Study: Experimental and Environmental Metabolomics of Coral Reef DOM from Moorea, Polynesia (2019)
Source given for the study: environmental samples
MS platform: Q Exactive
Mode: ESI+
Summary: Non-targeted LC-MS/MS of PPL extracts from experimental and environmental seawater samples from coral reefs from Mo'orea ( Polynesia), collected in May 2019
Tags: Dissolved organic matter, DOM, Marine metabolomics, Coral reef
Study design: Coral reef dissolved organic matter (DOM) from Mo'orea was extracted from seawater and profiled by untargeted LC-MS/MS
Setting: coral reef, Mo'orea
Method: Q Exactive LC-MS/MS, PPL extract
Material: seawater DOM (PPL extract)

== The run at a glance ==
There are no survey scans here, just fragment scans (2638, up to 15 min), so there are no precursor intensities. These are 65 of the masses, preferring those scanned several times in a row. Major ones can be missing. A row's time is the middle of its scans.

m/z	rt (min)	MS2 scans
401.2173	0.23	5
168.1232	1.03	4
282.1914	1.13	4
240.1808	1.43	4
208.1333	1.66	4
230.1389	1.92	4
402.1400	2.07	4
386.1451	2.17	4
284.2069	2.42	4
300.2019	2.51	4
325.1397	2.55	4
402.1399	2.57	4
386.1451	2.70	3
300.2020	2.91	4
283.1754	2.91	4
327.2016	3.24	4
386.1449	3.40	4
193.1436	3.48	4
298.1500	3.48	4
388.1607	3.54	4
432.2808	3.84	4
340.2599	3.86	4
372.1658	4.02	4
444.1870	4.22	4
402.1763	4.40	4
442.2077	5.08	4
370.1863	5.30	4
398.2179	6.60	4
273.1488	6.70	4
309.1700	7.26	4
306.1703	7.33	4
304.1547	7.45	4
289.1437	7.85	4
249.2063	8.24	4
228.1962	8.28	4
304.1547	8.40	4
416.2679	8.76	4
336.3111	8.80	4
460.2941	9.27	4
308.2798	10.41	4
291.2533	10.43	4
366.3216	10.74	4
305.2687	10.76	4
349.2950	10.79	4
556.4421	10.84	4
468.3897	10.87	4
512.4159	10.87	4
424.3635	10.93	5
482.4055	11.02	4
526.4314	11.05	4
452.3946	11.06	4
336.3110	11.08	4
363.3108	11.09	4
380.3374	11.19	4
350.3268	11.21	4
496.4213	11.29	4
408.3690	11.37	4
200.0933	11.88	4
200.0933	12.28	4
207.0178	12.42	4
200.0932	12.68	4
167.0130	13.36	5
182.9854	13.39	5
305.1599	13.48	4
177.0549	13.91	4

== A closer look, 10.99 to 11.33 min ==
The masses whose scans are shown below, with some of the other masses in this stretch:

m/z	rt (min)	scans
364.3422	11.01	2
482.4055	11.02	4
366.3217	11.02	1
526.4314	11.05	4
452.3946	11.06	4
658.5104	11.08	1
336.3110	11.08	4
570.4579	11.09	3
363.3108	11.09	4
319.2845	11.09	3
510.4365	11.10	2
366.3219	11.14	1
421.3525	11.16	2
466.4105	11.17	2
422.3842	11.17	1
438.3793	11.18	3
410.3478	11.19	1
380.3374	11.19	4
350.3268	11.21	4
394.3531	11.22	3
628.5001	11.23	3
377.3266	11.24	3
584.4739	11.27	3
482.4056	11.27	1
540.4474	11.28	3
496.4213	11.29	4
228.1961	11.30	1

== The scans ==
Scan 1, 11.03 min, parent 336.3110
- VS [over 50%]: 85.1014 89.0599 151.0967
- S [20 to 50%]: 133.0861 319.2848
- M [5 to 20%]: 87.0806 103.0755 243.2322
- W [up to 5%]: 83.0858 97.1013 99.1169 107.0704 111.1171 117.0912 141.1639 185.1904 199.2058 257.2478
[M+NH4]+ of C18H38O4; probably Triethylene Glycol Monododecyl Ether, CCCCCCCCCCCCOCCOCCOCCO or a near isomer. Likely class: Organooxygen compounds.
Fragment ions: 85.1014: C6H13+ | 87.0806: C5H11O+ | 99.1169: C7H15+ | 103.0755: C5H11O2+ | 107.0704: C4H11O3+ | 151.0967: C6H15O4+ | 243.2322: C15H31O2+ | 257.2478: C16H33O2+ | 319.2848: C18H39O4+ loss of NH3

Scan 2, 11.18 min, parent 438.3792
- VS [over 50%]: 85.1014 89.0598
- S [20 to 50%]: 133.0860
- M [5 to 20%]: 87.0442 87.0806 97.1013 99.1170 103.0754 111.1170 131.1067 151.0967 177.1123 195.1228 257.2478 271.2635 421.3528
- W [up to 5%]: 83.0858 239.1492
Ion C23H52NO6+, likely [M+NH4]+ of C23H48O6; structure open. Likely class: Organooxygen compounds.
Fragment ions: 83.0858: C6H11+ | 85.1014: C6H13+ | 87.0442: C4H7O2+ | 87.0806: C5H11O+ | 97.1013: C7H13+ | 99.1170: C7H15+ | 103.0754: C5H11O2+ | 111.1170: C8H15+ | 131.1067: C7H15O2+ | 151.0967: C6H15O4+ | 195.1228: C8H19O5+ | 239.1492: C10H23O6+ | 421.3528: C23H49O6+ loss of NH3

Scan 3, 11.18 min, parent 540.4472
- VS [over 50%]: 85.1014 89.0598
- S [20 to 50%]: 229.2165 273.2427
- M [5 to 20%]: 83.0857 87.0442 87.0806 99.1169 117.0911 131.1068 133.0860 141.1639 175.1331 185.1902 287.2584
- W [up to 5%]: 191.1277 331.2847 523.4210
Ion C28H62NO8+, likely [M+NH4]+ of C28H58O8; structure open. Likely class: Organooxygen compounds.
Fragment ions: 83.0857: C6H11+ | 85.1014: C6H13+ | 87.0442: C4H7O2+ | 87.0806: C5H11O+ | 99.1169: C7H15+ | 117.0911: C6H13O2+ | 131.1068: C7H15O2+ | 141.1639: C10H21+ | 175.1331: C9H19O3+ | 185.1902: C12H25O+ | 191.1277: C9H19O4+ | 229.2165: C14H29O2+ | 273.2427: C16H33O3+ | 287.2584: C17H35O3+ | 523.4210: C28H59O8+ loss of NH3

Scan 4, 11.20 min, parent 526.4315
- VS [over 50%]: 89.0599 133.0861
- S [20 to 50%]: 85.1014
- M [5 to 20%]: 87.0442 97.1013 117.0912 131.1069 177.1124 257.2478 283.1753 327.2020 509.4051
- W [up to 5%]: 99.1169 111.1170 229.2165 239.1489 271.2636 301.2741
Ion C27H60NO8+, likely [M+NH4]+ of C27H56O8; structure open. Likely class: Organooxygen compounds.
Possible structures for C27H56O8 [M+NH4]+ (probability): 19% CCCCCCCCCCCCCOCCOCCOCCOCCOCCOCCOCCO | 10% CCCCCCCCCCCC(C)OCCOCCOCCOCCOCCOCCOCCO (in silico) | 71% not listed
Fragment ions: 85.1014: C6H13+ | 87.0442: C4H7O2+ | 97.1013: C7H13+ | 99.1169: C7H15+ | 117.0912: C6H13O2+ | 131.1069: C7H15O2+ | 257.2478: C16H33O2+ | 271.2636: C17H35O2+ | 283.1753: C12H27O7+ | 327.2020: C14H31O8+ | 509.4051: C27H57O8+ loss of NH3

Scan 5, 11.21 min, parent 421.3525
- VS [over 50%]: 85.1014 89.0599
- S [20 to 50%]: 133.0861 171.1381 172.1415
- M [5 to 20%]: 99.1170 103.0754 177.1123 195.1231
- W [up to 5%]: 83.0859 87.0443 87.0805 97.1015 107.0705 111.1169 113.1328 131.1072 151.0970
Comes out with scan 2, and together they fit one molecule, C23H48O6, as [M+NH4]+ there and [M+H]+ here. So this ion is probably C23H49O6+.
Fragment ions: 83.0859: C6H11+ | 85.1014: C6H13+ | 87.0443: C4H7O2+ | 87.0805: C5H11O+ | 97.1015: C7H13+ | 99.1170: C7H15+ | 103.0754: C5H11O2+ | 111.1169: C8H15+ | 113.1328: C8H17+ | 131.1072: C7H15O2+ | 151.0970: C6H15O4+ | 195.1231: C8H19O5+

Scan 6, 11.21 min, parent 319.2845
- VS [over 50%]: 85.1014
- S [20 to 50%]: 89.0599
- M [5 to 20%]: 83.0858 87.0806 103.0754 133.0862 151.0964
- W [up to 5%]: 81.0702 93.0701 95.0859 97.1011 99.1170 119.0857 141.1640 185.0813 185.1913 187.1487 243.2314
Appears at about the same time as scan 1, and together they fit one molecule, C18H38O4, as [M+NH4]+ there and [M+H]+ here. So this ion is probably C18H39O4+.
Possible structures for C18H38O4 [M+H]+ (probability): 18% Triethylene Glycol Monododecyl Ether, CCCCCCCCCCCCOCCOCCOCCO | 4% 2-[2-[2-(3-methylundecoxy)ethoxy]ethoxy]ethanol, CCCCCCCCC(C)CCOCCOCCOCCO | 78% not listed
Fragment ions: 83.0858: C6H11+ | 85.1014: C6H13+ | 87.0806: C5H11O+ | 99.1170: C7H15+ | 103.0754: C5H11O2+ | 141.1640: C10H21+ | 151.0964: C6H15O4+ | 243.2314: C15H31O2+ loss of C3H8O2

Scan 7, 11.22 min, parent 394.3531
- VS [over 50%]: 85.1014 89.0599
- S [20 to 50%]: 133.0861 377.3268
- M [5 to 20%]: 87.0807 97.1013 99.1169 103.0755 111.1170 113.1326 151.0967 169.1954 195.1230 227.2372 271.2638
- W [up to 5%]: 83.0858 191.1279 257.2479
Ion C21H48NO5+, likely [M+NH4]+ of C21H44O5; structure open. Likely class: Organooxygen compounds.
Possible structures for C21H44O5 [M+NH4]+ (probability): 27% 2-[2-[2-(2-tridecoxyethoxy)ethoxy]ethoxy]ethanol, CCCCCCCCCCCCCOCCOCCOCCOCCO | 4% CCCCCCCCCCCCOCCCOCCOCCOCCO (in silico) | 69% not listed
Fragment ions: 83.0858: C6H11+ | 85.1014: C6H13+ | 87.0807: C5H11O+ | 97.1013: C7H13+ | 99.1169: C7H15+ | 103.0755: C5H11O2+ | 111.1170: C8H15+ | 113.1326: C8H17+ | 151.0967: C6H15O4+ | 169.1954: C12H25+ | 191.1279: C9H19O4+ | 195.1230: C8H19O5+ | 377.3268: C21H45O5+ loss of NH3

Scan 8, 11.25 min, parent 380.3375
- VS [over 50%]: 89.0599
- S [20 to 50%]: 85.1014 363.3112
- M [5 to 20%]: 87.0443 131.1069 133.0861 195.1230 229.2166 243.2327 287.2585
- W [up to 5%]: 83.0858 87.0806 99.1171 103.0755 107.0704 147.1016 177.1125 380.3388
[M+NH4]+ of C20H42O5: 3,6,9,12-Tetraoxatetracosan-1-ol, CCCCCCCCCCCCOCCOCCOCCOCCO, or an isomer much like it. Likely class: Organooxygen compounds.
Possible structures for C20H42O5 [M+NH4]+ (probability): 32% 3,6,9,12-Tetraoxatetracosan-1-ol, CCCCCCCCCCCCOCCOCCOCCOCCO | 7% CCCCCCCCCCOCCOCCOCC(C)OCC(C)O (in silico) | 61% not listed
Fragment ions: 83.0858: C6H11+ | 85.1014: C6H13+ | 87.0443: C4H7O2+ | 87.0806: C5H11O+ | 103.0755: C5H11O2+ | 107.0704: C4H11O3+ | 131.1069: C7H15O2+ | 147.1016: C7H15O3+ | 195.1230: C8H19O5+ | 287.2585: C17H35O3+ | 363.3112: C20H43O5+ loss of NH3 | 380.3388: precursor

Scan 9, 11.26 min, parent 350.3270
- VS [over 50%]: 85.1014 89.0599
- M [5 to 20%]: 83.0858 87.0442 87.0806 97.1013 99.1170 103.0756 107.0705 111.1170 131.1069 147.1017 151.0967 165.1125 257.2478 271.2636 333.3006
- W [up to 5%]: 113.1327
Ion C19H44NO4+, likely [M+NH4]+ of C19H40O4; structure open. Likely class: Organooxygen compounds.
Possible structures for C19H40O4 [M+NH4]+ (probability): 46% 2-[2-(2-tridecoxyethoxy)ethoxy]ethanol, CCCCCCCCCCCCCOCCOCCOCCO | 5% 2-[2-[2-(11-methyldodecoxy)ethoxy]ethoxy]ethanol, CC(C)CCCCCCCCCCOCCOCCOCCO | 3% CCCCCCCCCCCCOCCCOCCOCCO (in silico) | 46% not listed
Fragment ions: 83.0858: C6H11+ | 85.1014: C6H13+ | 87.0442: C4H7O2+ | 87.0806: C5H11O+ | 97.1013: C7H13+ | 99.1170: C7H15+ | 103.0756: C5H11O2+ | 107.0705: C4H11O3+ | 111.1170: C8H15+ | 131.1069: C7H15O2+ | 147.1017: C7H15O3+ | 151.0967: C6H15O4+ | 165.1125: C7H17O4+ | 257.2478: C16H33O2+ | 271.2636: C17H35O2+ | 333.3006: C19H41O4+ loss of NH3

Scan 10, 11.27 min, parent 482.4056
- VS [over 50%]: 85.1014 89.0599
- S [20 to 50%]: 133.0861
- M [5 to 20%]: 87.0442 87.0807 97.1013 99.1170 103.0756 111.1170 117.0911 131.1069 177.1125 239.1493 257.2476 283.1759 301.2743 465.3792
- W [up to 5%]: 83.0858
Ion C25H56NO7+, likely [M+NH4]+ of C25H52O7; structure open. Likely class: Organooxygen compounds.
Fragment ions: 83.0858: C6H11+ | 85.1014: C6H13+ | 87.0442: C4H7O2+ | 87.0807: C5H11O+ | 97.1013: C7H13+ | 99.1170: C7H15+ | 103.0756: C5H11O2+ | 111.1170: C8H15+ | 117.0911: C6H13O2+ | 131.1069: C7H15O2+ | 239.1493: C10H23O6+ | 257.2476: C16H33O2+ | 283.1759: C12H27O7+ | 465.3792: C25H53O7+ loss of NH3

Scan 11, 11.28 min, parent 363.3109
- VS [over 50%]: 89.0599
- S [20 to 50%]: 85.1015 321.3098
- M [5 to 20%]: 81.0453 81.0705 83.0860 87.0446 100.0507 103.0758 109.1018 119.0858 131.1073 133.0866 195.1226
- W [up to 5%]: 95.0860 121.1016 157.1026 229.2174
Ion C20H43O5+, likely [M+H]+ of C20H42O5; structure open. Likely class: Organooxygen compounds.
Possible structures for C20H42O5 [M+H]+ (probability): 20% 3,6,9,12-Tetraoxatetracosan-1-ol, CCCCCCCCCCCCOCCOCCOCCOCCO | 5% 1-[2-[2-[2-(2-ethoxyethoxy)ethoxy]ethoxy]ethoxy]decane, CCCCCCCCCCOCCOCCOCCOCCOCC | 75% not listed
Fragment ions: 81.0705: C6H9+ | 83.0860: C6H11+ | 85.1015: C6H13+ | 87.0446: C4H7O2+ | 95.0860: C7H11+ | 103.0758: C5H11O2+ | 109.1018: C8H13+ | 119.0858: C9H11+ | 121.1016: C9H13+ | 131.1073: C7H15O2+ | 195.1226: C8H19O5+ | 229.2174: C14H29O2+

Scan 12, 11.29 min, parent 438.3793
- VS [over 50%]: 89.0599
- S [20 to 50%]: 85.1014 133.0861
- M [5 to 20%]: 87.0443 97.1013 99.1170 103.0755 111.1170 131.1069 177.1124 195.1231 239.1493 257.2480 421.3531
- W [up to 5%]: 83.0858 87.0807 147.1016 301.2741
Ion C23H52NO6+, likely [M+NH4]+ of C23H48O6; structure open. Likely class: Organooxygen compounds.
Fragment ions: 83.0858: C6H11+ | 85.1014: C6H13+ | 87.0443: C4H7O2+ | 87.0807: C5H11O+ | 97.1013: C7H13+ | 99.1170: C7H15+ | 103.0755: C5H11O2+ | 111.1170: C8H15+ | 131.1069: C7H15O2+ | 147.1016: C7H15O3+ | 195.1231: C8H19O5+ | 239.1493: C10H23O6+ | 421.3531: C23H49O6+ loss of NH3

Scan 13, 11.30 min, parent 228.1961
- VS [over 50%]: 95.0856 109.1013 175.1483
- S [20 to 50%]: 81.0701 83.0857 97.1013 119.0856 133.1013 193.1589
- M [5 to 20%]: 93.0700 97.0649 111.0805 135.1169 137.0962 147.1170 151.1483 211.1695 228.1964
Composition C13H26NO2+; not identified further. Likely class: Fatty Acyls.
Fragment ions: 81.0701: C6H9+ | 83.0857: C6H11+ | 93.0700: C7H9+ | 95.0856: C7H11+ | 97.0649: C6H9O+ | 97.1013: C7H13+ | 109.1013: C8H13+ | 111.0805: C7H11O+ | 119.0856: C9H11+ | 133.1013: C10H13+ | 135.1169: C10H15+ | 147.1170: C11H15+ | 151.1483: C11H19+ loss of C2H7NO2 | 175.1483: C13H19+ loss of 2 H2O + NH3 | 193.1589: C13H21O+ loss of H2O + NH3 | 211.1695: C13H23O2+ loss of NH3 | 228.1964: precursor

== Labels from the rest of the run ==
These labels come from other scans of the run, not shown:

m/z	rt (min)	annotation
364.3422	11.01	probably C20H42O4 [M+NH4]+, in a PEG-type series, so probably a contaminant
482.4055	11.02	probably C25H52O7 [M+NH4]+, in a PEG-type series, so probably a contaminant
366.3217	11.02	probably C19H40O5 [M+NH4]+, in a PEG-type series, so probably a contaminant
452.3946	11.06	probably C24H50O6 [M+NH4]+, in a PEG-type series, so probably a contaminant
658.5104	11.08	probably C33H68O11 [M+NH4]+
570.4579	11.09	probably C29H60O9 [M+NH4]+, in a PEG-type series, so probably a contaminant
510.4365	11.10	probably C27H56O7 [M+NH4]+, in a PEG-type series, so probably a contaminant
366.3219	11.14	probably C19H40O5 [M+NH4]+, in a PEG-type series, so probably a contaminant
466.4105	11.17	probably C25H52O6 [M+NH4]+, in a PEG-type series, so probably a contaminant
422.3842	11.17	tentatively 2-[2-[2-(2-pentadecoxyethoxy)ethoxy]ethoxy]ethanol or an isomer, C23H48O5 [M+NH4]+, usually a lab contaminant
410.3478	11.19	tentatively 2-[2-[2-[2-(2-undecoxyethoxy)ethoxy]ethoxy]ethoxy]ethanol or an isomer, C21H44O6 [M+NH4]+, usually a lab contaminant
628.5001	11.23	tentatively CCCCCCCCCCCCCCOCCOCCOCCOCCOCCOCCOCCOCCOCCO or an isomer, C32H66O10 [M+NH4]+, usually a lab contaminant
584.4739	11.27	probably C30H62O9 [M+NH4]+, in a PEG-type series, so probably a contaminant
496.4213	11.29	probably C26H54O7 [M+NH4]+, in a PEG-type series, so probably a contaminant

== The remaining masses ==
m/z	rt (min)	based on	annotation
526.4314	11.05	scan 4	probably C27H56O8 [M+NH4]+, in a PEG-type series, so probably a contaminant
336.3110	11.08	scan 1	likely Triethylene Glycol Monododecyl Ether or an isomer, C18H38O4 [M+NH4]+, usually a lab contaminant
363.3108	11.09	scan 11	probably C20H42O5 [M+H]+
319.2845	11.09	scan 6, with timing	probably [M+H]+ of the molecule that gives 336.3110 (likely Triethylene Glycol Monododecyl Ether or an isomer), usually a lab contaminant
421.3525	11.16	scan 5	probably C23H48O6 [M+H]+
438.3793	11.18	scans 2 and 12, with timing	probably [M+NH4]+ of the molecule that gives 421.3525 (C23H48O6)
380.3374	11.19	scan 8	3,6,9,12-Tetraoxatetracosan-1-ol or an isomer, C20H42O5 [M+NH4]+, usually a lab contaminant
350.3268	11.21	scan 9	probably C19H40O4 [M+NH4]+, in a PEG-type series, so probably a contaminant
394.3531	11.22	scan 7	probably C21H44O5 [M+NH4]+, in a PEG-type series, so probably a contaminant
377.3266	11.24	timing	probably [M+H]+ of the molecule that gives 394.3531 (C21H44O5), in a PEG-type series, so probably a contaminant
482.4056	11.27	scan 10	probably C25H52O7 [M+NH4]+, in a PEG-type series, so probably a contaminant
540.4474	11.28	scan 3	probably C28H58O8 [M+NH4]+, in a PEG-type series, so probably a contaminant
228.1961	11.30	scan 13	C13H26NO2+

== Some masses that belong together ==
- At 11.08 min, 2 masses probably come from one molecule, likely Triethylene Glycol Monododecyl Ether or an isomer (C18H38O4), usually a lab contaminant: 336.3110 [M+NH4]+ and 319.2845 [M+H]+.
- At 11.16 min, 2 masses probably come from one molecule, C23H48O6: 421.3525 [M+H]+ and 438.3793 [M+NH4]+.
- At 11.22 min, 2 masses probably come from one molecule, C21H44O5, in a PEG-type series, so probably a contaminant: 394.3531 [M+NH4]+ and 377.3266 [M+H]+.